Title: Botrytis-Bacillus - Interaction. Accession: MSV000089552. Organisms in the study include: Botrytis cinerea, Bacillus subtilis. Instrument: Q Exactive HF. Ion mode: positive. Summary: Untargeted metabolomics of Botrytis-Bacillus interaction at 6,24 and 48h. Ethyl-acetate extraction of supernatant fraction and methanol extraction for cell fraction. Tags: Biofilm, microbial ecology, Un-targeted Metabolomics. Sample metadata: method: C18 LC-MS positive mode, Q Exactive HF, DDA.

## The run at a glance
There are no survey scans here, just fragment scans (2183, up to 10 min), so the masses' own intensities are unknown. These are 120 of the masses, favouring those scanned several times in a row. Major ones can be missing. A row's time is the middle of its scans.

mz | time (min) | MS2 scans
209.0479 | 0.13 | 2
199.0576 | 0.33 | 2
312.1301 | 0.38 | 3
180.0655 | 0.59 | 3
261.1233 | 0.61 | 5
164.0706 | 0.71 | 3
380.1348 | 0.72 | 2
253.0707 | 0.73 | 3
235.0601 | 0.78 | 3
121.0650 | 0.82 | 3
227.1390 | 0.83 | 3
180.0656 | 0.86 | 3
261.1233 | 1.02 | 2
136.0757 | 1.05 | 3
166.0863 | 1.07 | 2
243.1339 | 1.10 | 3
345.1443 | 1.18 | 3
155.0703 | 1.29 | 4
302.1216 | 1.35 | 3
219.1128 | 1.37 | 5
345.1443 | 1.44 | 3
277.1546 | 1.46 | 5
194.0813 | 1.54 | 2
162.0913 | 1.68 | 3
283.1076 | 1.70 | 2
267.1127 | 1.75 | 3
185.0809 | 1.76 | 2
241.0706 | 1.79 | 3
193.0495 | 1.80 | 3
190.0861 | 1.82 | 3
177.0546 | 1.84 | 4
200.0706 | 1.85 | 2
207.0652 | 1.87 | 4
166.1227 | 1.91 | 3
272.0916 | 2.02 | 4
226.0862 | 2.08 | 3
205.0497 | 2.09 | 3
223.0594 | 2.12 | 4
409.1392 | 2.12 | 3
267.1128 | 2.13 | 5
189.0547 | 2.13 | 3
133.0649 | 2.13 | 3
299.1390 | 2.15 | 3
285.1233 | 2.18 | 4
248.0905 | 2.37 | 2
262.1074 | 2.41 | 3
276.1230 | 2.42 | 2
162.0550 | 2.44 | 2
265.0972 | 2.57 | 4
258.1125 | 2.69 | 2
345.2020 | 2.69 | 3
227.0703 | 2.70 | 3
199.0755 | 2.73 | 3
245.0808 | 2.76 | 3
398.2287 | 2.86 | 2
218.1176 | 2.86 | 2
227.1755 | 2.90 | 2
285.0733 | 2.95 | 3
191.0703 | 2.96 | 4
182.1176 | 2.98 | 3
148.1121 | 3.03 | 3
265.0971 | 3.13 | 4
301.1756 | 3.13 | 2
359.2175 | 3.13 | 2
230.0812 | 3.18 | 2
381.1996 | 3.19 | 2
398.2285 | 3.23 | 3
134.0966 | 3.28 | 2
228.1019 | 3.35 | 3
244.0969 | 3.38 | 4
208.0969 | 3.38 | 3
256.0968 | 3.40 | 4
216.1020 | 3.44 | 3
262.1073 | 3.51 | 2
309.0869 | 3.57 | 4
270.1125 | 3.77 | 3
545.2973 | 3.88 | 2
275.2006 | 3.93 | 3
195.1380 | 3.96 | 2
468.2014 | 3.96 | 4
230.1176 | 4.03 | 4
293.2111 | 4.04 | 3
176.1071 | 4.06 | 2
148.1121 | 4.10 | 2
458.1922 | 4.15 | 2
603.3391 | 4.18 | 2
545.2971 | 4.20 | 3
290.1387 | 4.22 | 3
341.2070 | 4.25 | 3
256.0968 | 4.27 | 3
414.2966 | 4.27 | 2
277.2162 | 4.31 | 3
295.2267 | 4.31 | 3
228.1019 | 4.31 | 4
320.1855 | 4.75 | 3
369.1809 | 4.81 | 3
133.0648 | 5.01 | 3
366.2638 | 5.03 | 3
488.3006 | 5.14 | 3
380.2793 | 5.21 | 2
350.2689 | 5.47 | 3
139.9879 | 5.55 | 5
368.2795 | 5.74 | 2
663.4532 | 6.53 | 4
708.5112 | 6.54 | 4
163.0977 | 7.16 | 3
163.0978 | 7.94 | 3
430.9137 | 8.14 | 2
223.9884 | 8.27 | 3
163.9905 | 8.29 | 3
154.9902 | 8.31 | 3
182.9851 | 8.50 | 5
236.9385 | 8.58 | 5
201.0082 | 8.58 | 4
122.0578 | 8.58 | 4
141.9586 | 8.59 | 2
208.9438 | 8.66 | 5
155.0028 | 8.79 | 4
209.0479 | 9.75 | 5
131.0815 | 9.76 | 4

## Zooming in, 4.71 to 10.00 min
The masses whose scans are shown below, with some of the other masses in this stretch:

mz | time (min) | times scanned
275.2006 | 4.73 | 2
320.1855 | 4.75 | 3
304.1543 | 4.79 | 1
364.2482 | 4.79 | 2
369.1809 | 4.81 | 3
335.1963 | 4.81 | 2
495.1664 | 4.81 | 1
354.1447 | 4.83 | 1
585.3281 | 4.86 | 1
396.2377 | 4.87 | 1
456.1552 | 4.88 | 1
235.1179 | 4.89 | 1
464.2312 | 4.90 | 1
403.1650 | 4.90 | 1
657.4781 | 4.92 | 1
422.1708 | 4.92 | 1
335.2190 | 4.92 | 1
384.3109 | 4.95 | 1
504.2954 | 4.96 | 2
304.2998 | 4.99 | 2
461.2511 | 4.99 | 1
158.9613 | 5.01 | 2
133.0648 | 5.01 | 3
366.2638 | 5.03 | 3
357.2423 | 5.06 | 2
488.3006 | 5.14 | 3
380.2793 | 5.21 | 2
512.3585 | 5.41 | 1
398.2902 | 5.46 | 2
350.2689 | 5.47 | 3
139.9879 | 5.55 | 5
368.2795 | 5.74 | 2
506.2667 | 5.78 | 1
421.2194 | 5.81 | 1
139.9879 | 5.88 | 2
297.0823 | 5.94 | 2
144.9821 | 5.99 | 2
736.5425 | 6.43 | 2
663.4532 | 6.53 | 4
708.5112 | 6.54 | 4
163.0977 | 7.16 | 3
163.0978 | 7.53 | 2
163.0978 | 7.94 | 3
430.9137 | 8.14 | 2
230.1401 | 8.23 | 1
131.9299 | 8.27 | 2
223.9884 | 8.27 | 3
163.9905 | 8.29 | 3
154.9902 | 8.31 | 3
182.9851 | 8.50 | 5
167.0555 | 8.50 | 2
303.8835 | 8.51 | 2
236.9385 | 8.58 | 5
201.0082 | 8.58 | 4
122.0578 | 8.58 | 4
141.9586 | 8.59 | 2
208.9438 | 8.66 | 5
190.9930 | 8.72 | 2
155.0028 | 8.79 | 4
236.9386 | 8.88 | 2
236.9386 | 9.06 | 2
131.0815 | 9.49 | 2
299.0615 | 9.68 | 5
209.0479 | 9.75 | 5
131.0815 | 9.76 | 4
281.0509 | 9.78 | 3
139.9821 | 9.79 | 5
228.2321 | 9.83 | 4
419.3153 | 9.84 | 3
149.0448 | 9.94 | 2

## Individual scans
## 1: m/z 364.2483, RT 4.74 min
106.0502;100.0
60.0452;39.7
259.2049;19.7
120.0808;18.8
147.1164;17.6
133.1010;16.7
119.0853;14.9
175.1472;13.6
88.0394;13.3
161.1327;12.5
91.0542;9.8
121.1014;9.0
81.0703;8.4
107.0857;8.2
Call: C21H34NO4+; most likely C21H33NO4 as [M+H]+. No structure assigned. Confidence 0.77.
Peak formulas, by exact mass:
60.0452 C2H6NO+
81.0703 C6H9+
88.0394 C3H6NO2+
91.0542 C7H7+
106.0502 C3H8NO3+
107.0857 C8H11+
119.0853 C9H11+
120.0808 C8H10N+
121.1014 C9H13+
133.1010 C10H13+
147.1164 C11H15+
161.1327 C12H17+

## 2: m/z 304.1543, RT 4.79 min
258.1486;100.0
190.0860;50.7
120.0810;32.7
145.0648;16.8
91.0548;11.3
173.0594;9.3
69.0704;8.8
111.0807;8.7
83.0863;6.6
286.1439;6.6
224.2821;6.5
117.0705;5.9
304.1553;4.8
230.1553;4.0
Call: C17H22NO4+; most likely C17H21NO4 as [M+H]+. No structure assigned. Confidence 0.87.
Peak formulas, by exact mass:
69.0704 C5H9+
83.0863 C6H11+
91.0548 C7H7+
111.0807 C7H11O+
117.0705 C9H9+
120.0810 C8H10N+
145.0648 C10H9O+
173.0594 C11H9O2+
190.0860 C11H12NO2+
258.1486 C16H20NO2+ (loss of CH2O2)
286.1439 C17H20NO3+ (loss of H2O)
304.1553 C17H22NO4+ precursor
Chance of each structure for C17H21NO4 [M+H]+:
2-(3-benzyl-2,5-dioxopyrrolidin-1-yl)hexanoic acid, CCCCC(C(=O)O)N1C(=O)CC(Cc2ccccc2)C1=O 0.18
CCCCC(C(=O)O)N1C(=O)C2C3C=CC(C4CC34)C2C1=O 0.07
CCC(C)C(C(=O)O)N1C(=O)CC(Cc2ccccc2)C1=O (in silico) 0.05
none of these 0.70

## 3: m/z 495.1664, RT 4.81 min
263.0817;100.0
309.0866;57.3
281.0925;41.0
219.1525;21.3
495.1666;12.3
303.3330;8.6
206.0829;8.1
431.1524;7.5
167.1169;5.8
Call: C28H23N4O5+; most likely C28H22N4O5 as [M+H]+. No structure assigned. Confidence 0.76.
Peak formulas, by exact mass:
263.0817 C16H11N2O2+
281.0925 C16H13N2O3+
431.1524 C27H19N4O2+ (loss of CH2O2 + H2O)
495.1666 C28H23N4O5+ precursor
Chance of each structure for C28H22N4O5 [M+H]+:
O=C(CN1C(=O)c2ccccc2N2C(=O)c3ccccc3C12)NC(Cc1c[nH]c2ccccc12)C(=O)O (in silico) 0.08
O=C(NC(Cc1c[nH]c2ccccc12)C(=O)O)c1cc2c([nH]c3ccccc32)c(-c2ccc(CO)o2)n1 (in silico) 0.06
none of these 0.86

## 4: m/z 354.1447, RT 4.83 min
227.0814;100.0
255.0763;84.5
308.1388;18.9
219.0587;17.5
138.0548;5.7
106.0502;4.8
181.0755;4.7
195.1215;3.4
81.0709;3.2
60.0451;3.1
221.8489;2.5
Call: [M+H]+ of C19H19N3O4, probably CC(=O)c1nc(C(=O)NC(C(=O)O)C(C)C)cc2c1[nH]c1ccccc12. Confidence 0.72. Class: Harmala alkaloids.
Peak formulas, by exact mass:
106.0502 C3H8NO3+
138.0548 C7H8NO2+
181.0755 C12H9N2+
227.0814 C13H11N2O2+
255.0763 C14H11N2O3+ (loss of C5H9NO)
Chance of each structure for C19H19N3O4 [M+H]+:
CC(=O)c1nc(C(=O)NC(C(=O)O)C(C)C)cc2c1[nH]c1ccccc12 0.72
none of these 0.28

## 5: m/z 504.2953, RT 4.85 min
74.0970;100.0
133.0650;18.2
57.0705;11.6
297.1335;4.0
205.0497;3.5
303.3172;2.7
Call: Formula candidates: C28H42NO7+ 0.67. Assuming C28H42NO7+: assigned product ions: 133.0650 C9H9O+, 57.0705 C4H9+.

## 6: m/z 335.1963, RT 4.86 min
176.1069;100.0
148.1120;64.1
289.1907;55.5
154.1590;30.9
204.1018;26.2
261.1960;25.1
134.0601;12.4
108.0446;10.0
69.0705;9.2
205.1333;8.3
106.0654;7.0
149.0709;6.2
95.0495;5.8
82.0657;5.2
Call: C18H27N2O4+; most likely C18H26N2O4 as [M+H]+. No structure assigned. Confidence 0.86.
Peak formulas, by exact mass:
69.0705 C5H9+
82.0657 C5H8N+
95.0495 C6H7O+
106.0654 C7H8N+
108.0446 C6H6NO+
134.0601 C8H8NO+
148.1120 C10H14N+
149.0709 C8H9N2O+
154.1590 C10H20N+
176.1069 C11H14NO+
204.1018 C12H14NO2+
205.1333 C12H17N2O+
261.1960 C16H25N2O+ (loss of C2H2O3)
289.1907 C17H25N2O2+ (loss of CH2O2)

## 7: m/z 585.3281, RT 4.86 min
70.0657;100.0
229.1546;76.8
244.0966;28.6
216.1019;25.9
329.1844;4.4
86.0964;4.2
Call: Formula candidates: C31H45N4O7+ 0.15. By mass alone: 70.0657 C4H8N+. Possible markers: 70.0657 (proline immonium).

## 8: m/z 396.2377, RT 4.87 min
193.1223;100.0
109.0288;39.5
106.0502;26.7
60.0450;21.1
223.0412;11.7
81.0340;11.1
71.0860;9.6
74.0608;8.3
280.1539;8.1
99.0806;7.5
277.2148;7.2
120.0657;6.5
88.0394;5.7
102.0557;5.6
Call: Best ion formula, uncertain: C21H34NO6+. Confidence 0.66.
Peak formulas, by exact mass:
60.0450 C2H6NO+
71.0860 C5H11+
74.0608 C3H8NO+
81.0340 C5H5O+
88.0394 C3H6NO2+
99.0806 C6H11O+
102.0557 C4H8NO2+
106.0502 C3H8NO3+
109.0288 C6H5O2+
120.0657 C4H10NO3+
193.1223 C12H17O2+

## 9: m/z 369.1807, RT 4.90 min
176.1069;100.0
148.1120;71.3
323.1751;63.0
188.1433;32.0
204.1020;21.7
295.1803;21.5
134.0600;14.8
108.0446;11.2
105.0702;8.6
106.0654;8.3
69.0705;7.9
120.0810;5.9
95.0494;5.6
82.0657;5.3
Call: C21H25N2O4+; most likely C21H24N2O4 as [M+H]+. No structure assigned. Confidence 0.80.
Peak formulas, by exact mass:
69.0705 C5H9+
82.0657 C5H8N+
95.0494 C6H7O+
105.0702 C8H9+
106.0654 C7H8N+
108.0446 C6H6NO+
120.0810 C8H10N+
134.0600 C8H8NO+
148.1120 C10H14N+
176.1069 C11H14NO+
188.1433 C13H18N+
204.1020 C12H14NO2+
295.1803 C19H23N2O+ (loss of C2H2O3)

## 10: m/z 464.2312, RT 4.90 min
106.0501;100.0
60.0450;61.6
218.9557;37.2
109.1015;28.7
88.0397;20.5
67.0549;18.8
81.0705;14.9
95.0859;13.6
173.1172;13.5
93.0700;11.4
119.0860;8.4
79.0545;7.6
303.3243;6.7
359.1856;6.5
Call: By mass alone: 173.1172 C9H17O3+, 119.0860 C9H11+, 109.1015 C8H13+, 106.0501 C3H8NO3+, 95.0859 C7H11+, 93.0700 C7H9+, 88.0397 C3H6NO2+, 81.0705 C6H9+, 79.0545 C6H7+.

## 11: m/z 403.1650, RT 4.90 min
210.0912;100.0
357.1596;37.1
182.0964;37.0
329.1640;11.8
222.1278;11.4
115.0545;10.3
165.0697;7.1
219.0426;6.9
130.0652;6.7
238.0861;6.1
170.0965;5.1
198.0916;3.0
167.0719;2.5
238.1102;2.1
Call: C24H23N2O4+; most likely C24H22N2O4 as [M+H]+. No structure assigned. Confidence 0.86.
Peak formulas, by exact mass:
115.0545 C9H7+
130.0652 C9H8N+
165.0697 C13H9+
170.0965 C12H12N+
182.0964 C13H12N+
210.0912 C14H12NO+
222.1278 C16H16N+
238.0861 C15H12NO2+
357.1596 C23H21N2O2+ (loss of CH2O2)

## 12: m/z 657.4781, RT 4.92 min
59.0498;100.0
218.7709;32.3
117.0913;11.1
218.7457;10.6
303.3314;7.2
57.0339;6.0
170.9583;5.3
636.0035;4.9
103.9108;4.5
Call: [M+H]+ of C33H68O12, probably PPG (11), CC(O)COC(C)COC(C)COC(C)COC(C)COC(C)COC(C)COC(C)COC(C)COC(C)COC(C)CO. A better scan would help confirm this. Confidence 0.85.
Peak formulas, by exact mass:
57.0339 C3H5O+
59.0498 C3H7O+
117.0913 C6H13O2+
Chance of each structure for C33H68O12 [M+H]+:
PPG (11), CC(O)COC(C)COC(C)COC(C)COC(C)COC(C)COC(C)COC(C)COC(C)COC(C)COC(C)CO 0.85
none of these 0.15

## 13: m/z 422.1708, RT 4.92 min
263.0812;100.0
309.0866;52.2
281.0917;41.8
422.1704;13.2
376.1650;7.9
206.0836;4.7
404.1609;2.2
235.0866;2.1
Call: C23H24N3O5+; most likely C23H23N3O5 as [M+H]+. No structure assigned. Confidence 0.89.
Peak formulas, by exact mass:
263.0812 C16H11N2O2+
281.0917 C16H13N2O3+
422.1704 C23H24N3O5+ precursor
Chance of each structure for C23H23N3O5 [M+H]+:
CC(C)CC(NC(=O)c1cc2c([nH]c3ccccc32)c(-c2ccc(CO)o2)n1)C(=O)O (in silico) 0.11
CCC(C)C(NC(=O)c1cc2c([nH]c3ccccc32)c(-c2ccc(CO)o2)n1)C(=O)O (in silico) 0.08
none of these 0.81

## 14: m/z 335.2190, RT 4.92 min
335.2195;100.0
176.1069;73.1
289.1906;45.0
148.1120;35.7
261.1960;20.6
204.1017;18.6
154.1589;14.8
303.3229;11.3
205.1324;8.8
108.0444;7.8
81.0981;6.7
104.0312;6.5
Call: By mass alone: 148.1120 C10H14N+, 108.0444 C6H6NO+.

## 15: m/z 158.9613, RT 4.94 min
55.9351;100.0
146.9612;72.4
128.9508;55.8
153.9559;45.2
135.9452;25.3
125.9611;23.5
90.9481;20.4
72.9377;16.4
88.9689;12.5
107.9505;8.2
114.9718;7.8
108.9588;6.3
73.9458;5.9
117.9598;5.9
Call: Reads as salt cluster ion. Confidence 0.80.

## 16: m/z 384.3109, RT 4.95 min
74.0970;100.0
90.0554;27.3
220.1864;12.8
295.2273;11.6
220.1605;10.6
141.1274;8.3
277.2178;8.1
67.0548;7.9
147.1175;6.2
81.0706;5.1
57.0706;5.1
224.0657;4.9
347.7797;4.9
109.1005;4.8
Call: Best ion formula, uncertain: C22H42NO4+. Confidence 0.88.
Peak formulas, by exact mass:
57.0706 C4H9+
67.0548 C5H7+
74.0970 C4H12N+
81.0706 C6H9+
90.0554 C3H8NO2+
109.1005 C8H13+
141.1274 C9H17O+
147.1175 C11H15+
295.2273 C18H31O3+ (loss of C4H11NO)

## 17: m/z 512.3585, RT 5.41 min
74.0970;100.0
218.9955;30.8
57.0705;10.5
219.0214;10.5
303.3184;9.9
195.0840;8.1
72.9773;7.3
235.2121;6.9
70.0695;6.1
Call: Best ion formula, uncertain: C28H50NO7+. Confidence 0.51.
Peak formulas, by exact mass:
57.0705 C4H9+
74.0970 C4H12N+

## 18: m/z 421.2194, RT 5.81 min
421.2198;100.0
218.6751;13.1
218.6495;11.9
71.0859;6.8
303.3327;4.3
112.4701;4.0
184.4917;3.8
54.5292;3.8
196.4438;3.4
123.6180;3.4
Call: Best ion formula, uncertain: C21H34NaO7+. Another ion of the same compound would help confirm this.

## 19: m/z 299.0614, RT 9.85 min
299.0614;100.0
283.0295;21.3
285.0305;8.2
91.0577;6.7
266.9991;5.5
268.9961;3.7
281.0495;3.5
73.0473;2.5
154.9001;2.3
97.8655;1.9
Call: Reads as metal adduct ion. Confidence 0.52.

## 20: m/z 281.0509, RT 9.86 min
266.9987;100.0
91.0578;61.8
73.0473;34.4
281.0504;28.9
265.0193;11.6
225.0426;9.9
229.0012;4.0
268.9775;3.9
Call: Reads as siloxane background ion. Confidence 0.95.

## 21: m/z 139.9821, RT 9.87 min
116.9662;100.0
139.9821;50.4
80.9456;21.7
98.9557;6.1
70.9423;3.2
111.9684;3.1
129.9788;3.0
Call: Reads as inorganic or metal-containing ion. Confidence 0.80.

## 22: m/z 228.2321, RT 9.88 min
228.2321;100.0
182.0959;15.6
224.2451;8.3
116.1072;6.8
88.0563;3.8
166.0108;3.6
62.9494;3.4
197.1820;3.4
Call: Best ion formula, uncertain: C14H30NO+. A better scan would help confirm this.

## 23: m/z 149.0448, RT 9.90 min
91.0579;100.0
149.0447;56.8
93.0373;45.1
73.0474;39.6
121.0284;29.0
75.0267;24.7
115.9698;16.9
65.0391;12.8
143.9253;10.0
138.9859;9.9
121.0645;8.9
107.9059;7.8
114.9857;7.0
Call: Unknown.

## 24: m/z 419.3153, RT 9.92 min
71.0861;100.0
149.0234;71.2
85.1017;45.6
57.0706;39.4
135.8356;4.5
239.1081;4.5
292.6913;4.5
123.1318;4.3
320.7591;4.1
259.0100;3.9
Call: C26H43O4+; most likely C26H42O4 as [M+H]+. No structure assigned. Confidence 0.97. Class: Benzene and substituted derivatives.
Peak formulas, by exact mass:
57.0706 C4H9+
71.0861 C5H11+
85.1017 C6H13+
149.0234 C8H5O3+

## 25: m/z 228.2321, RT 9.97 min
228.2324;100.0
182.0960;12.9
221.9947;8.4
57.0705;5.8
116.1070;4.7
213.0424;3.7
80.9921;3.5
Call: Best ion formula, uncertain: C14H30NO+. A better scan would help confirm this.

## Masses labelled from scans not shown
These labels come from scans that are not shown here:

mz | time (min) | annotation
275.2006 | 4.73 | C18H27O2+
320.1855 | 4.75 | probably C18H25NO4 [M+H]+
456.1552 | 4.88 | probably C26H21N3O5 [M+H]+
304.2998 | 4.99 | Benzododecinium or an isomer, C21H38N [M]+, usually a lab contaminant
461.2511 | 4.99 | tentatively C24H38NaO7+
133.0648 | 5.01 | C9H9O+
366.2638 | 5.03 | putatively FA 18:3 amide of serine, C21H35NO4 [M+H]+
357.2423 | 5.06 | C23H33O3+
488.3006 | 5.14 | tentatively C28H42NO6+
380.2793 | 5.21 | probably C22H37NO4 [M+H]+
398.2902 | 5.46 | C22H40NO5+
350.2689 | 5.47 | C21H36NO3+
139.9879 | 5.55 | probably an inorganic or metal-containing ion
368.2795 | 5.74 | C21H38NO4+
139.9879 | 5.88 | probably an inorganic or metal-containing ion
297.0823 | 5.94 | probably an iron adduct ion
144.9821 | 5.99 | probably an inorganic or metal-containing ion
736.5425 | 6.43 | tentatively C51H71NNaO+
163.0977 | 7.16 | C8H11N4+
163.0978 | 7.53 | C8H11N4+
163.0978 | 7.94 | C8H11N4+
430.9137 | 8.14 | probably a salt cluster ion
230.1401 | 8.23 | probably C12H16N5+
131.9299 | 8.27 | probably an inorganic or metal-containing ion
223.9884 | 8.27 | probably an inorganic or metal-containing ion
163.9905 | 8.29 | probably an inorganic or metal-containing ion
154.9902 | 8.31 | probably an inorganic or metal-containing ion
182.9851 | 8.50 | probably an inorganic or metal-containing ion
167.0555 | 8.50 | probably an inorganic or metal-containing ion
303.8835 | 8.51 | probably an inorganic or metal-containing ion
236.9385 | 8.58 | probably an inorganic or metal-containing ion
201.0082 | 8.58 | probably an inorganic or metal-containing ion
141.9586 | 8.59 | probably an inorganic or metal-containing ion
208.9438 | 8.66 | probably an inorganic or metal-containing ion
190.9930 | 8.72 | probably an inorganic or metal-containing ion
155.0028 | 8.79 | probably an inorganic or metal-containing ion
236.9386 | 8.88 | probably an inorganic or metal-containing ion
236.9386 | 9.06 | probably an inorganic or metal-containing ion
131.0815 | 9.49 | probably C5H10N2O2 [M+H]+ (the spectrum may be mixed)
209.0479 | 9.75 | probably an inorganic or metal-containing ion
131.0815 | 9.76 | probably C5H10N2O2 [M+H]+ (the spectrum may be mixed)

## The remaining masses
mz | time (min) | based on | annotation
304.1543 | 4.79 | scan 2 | probably C17H21NO4 [M+H]+
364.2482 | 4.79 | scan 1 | probably C21H33NO4 [M+H]+
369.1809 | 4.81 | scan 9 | probably C21H24N2O4 [M+H]+
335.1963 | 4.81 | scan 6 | probably C18H26N2O4 [M+H]+
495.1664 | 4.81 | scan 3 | probably C28H22N4O5 [M+H]+
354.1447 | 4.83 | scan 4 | likely CC(=O)c1nc(C(=O)NC(C(=O)O)C(C)C)cc2c1[nH]c1ccccc12, C19H19N3O4 [M+H]+
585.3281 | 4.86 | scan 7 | unlabelled
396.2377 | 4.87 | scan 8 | tentatively C21H34NO6+
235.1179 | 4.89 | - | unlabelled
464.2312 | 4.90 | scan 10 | unlabelled
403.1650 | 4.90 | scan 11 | probably C24H22N2O4 [M+H]+
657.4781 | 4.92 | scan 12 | likely PPG (11), C33H68O12 [M+H]+, usually a lab contaminant
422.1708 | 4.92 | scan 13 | probably C23H23N3O5 [M+H]+
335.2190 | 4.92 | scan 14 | unlabelled
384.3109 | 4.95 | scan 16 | tentatively C22H42NO4+
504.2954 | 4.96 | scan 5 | unlabelled
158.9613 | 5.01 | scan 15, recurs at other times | probably a salt cluster ion (perhaps background, or a peak's tail)
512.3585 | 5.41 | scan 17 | tentatively C28H50NO7+
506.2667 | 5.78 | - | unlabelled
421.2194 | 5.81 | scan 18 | tentatively C21H34NaO7+
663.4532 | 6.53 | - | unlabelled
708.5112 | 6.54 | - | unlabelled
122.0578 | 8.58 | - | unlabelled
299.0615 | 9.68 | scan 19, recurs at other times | probably a metal adduct ion (perhaps background, or a peak's tail)
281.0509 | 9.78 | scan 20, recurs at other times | probably a siloxane background ion (perhaps background, or a peak's tail)
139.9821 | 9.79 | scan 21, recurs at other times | probably an inorganic or metal-containing ion (perhaps background, or a peak's tail)
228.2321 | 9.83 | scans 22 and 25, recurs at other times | tentatively C14H30NO+ (perhaps background, or a peak's tail)
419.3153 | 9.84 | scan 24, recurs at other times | probably C26H42O4 [M+H]+ (perhaps background, or a peak's tail)
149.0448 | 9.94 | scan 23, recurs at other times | unlabelled (perhaps background, or a peak's tail)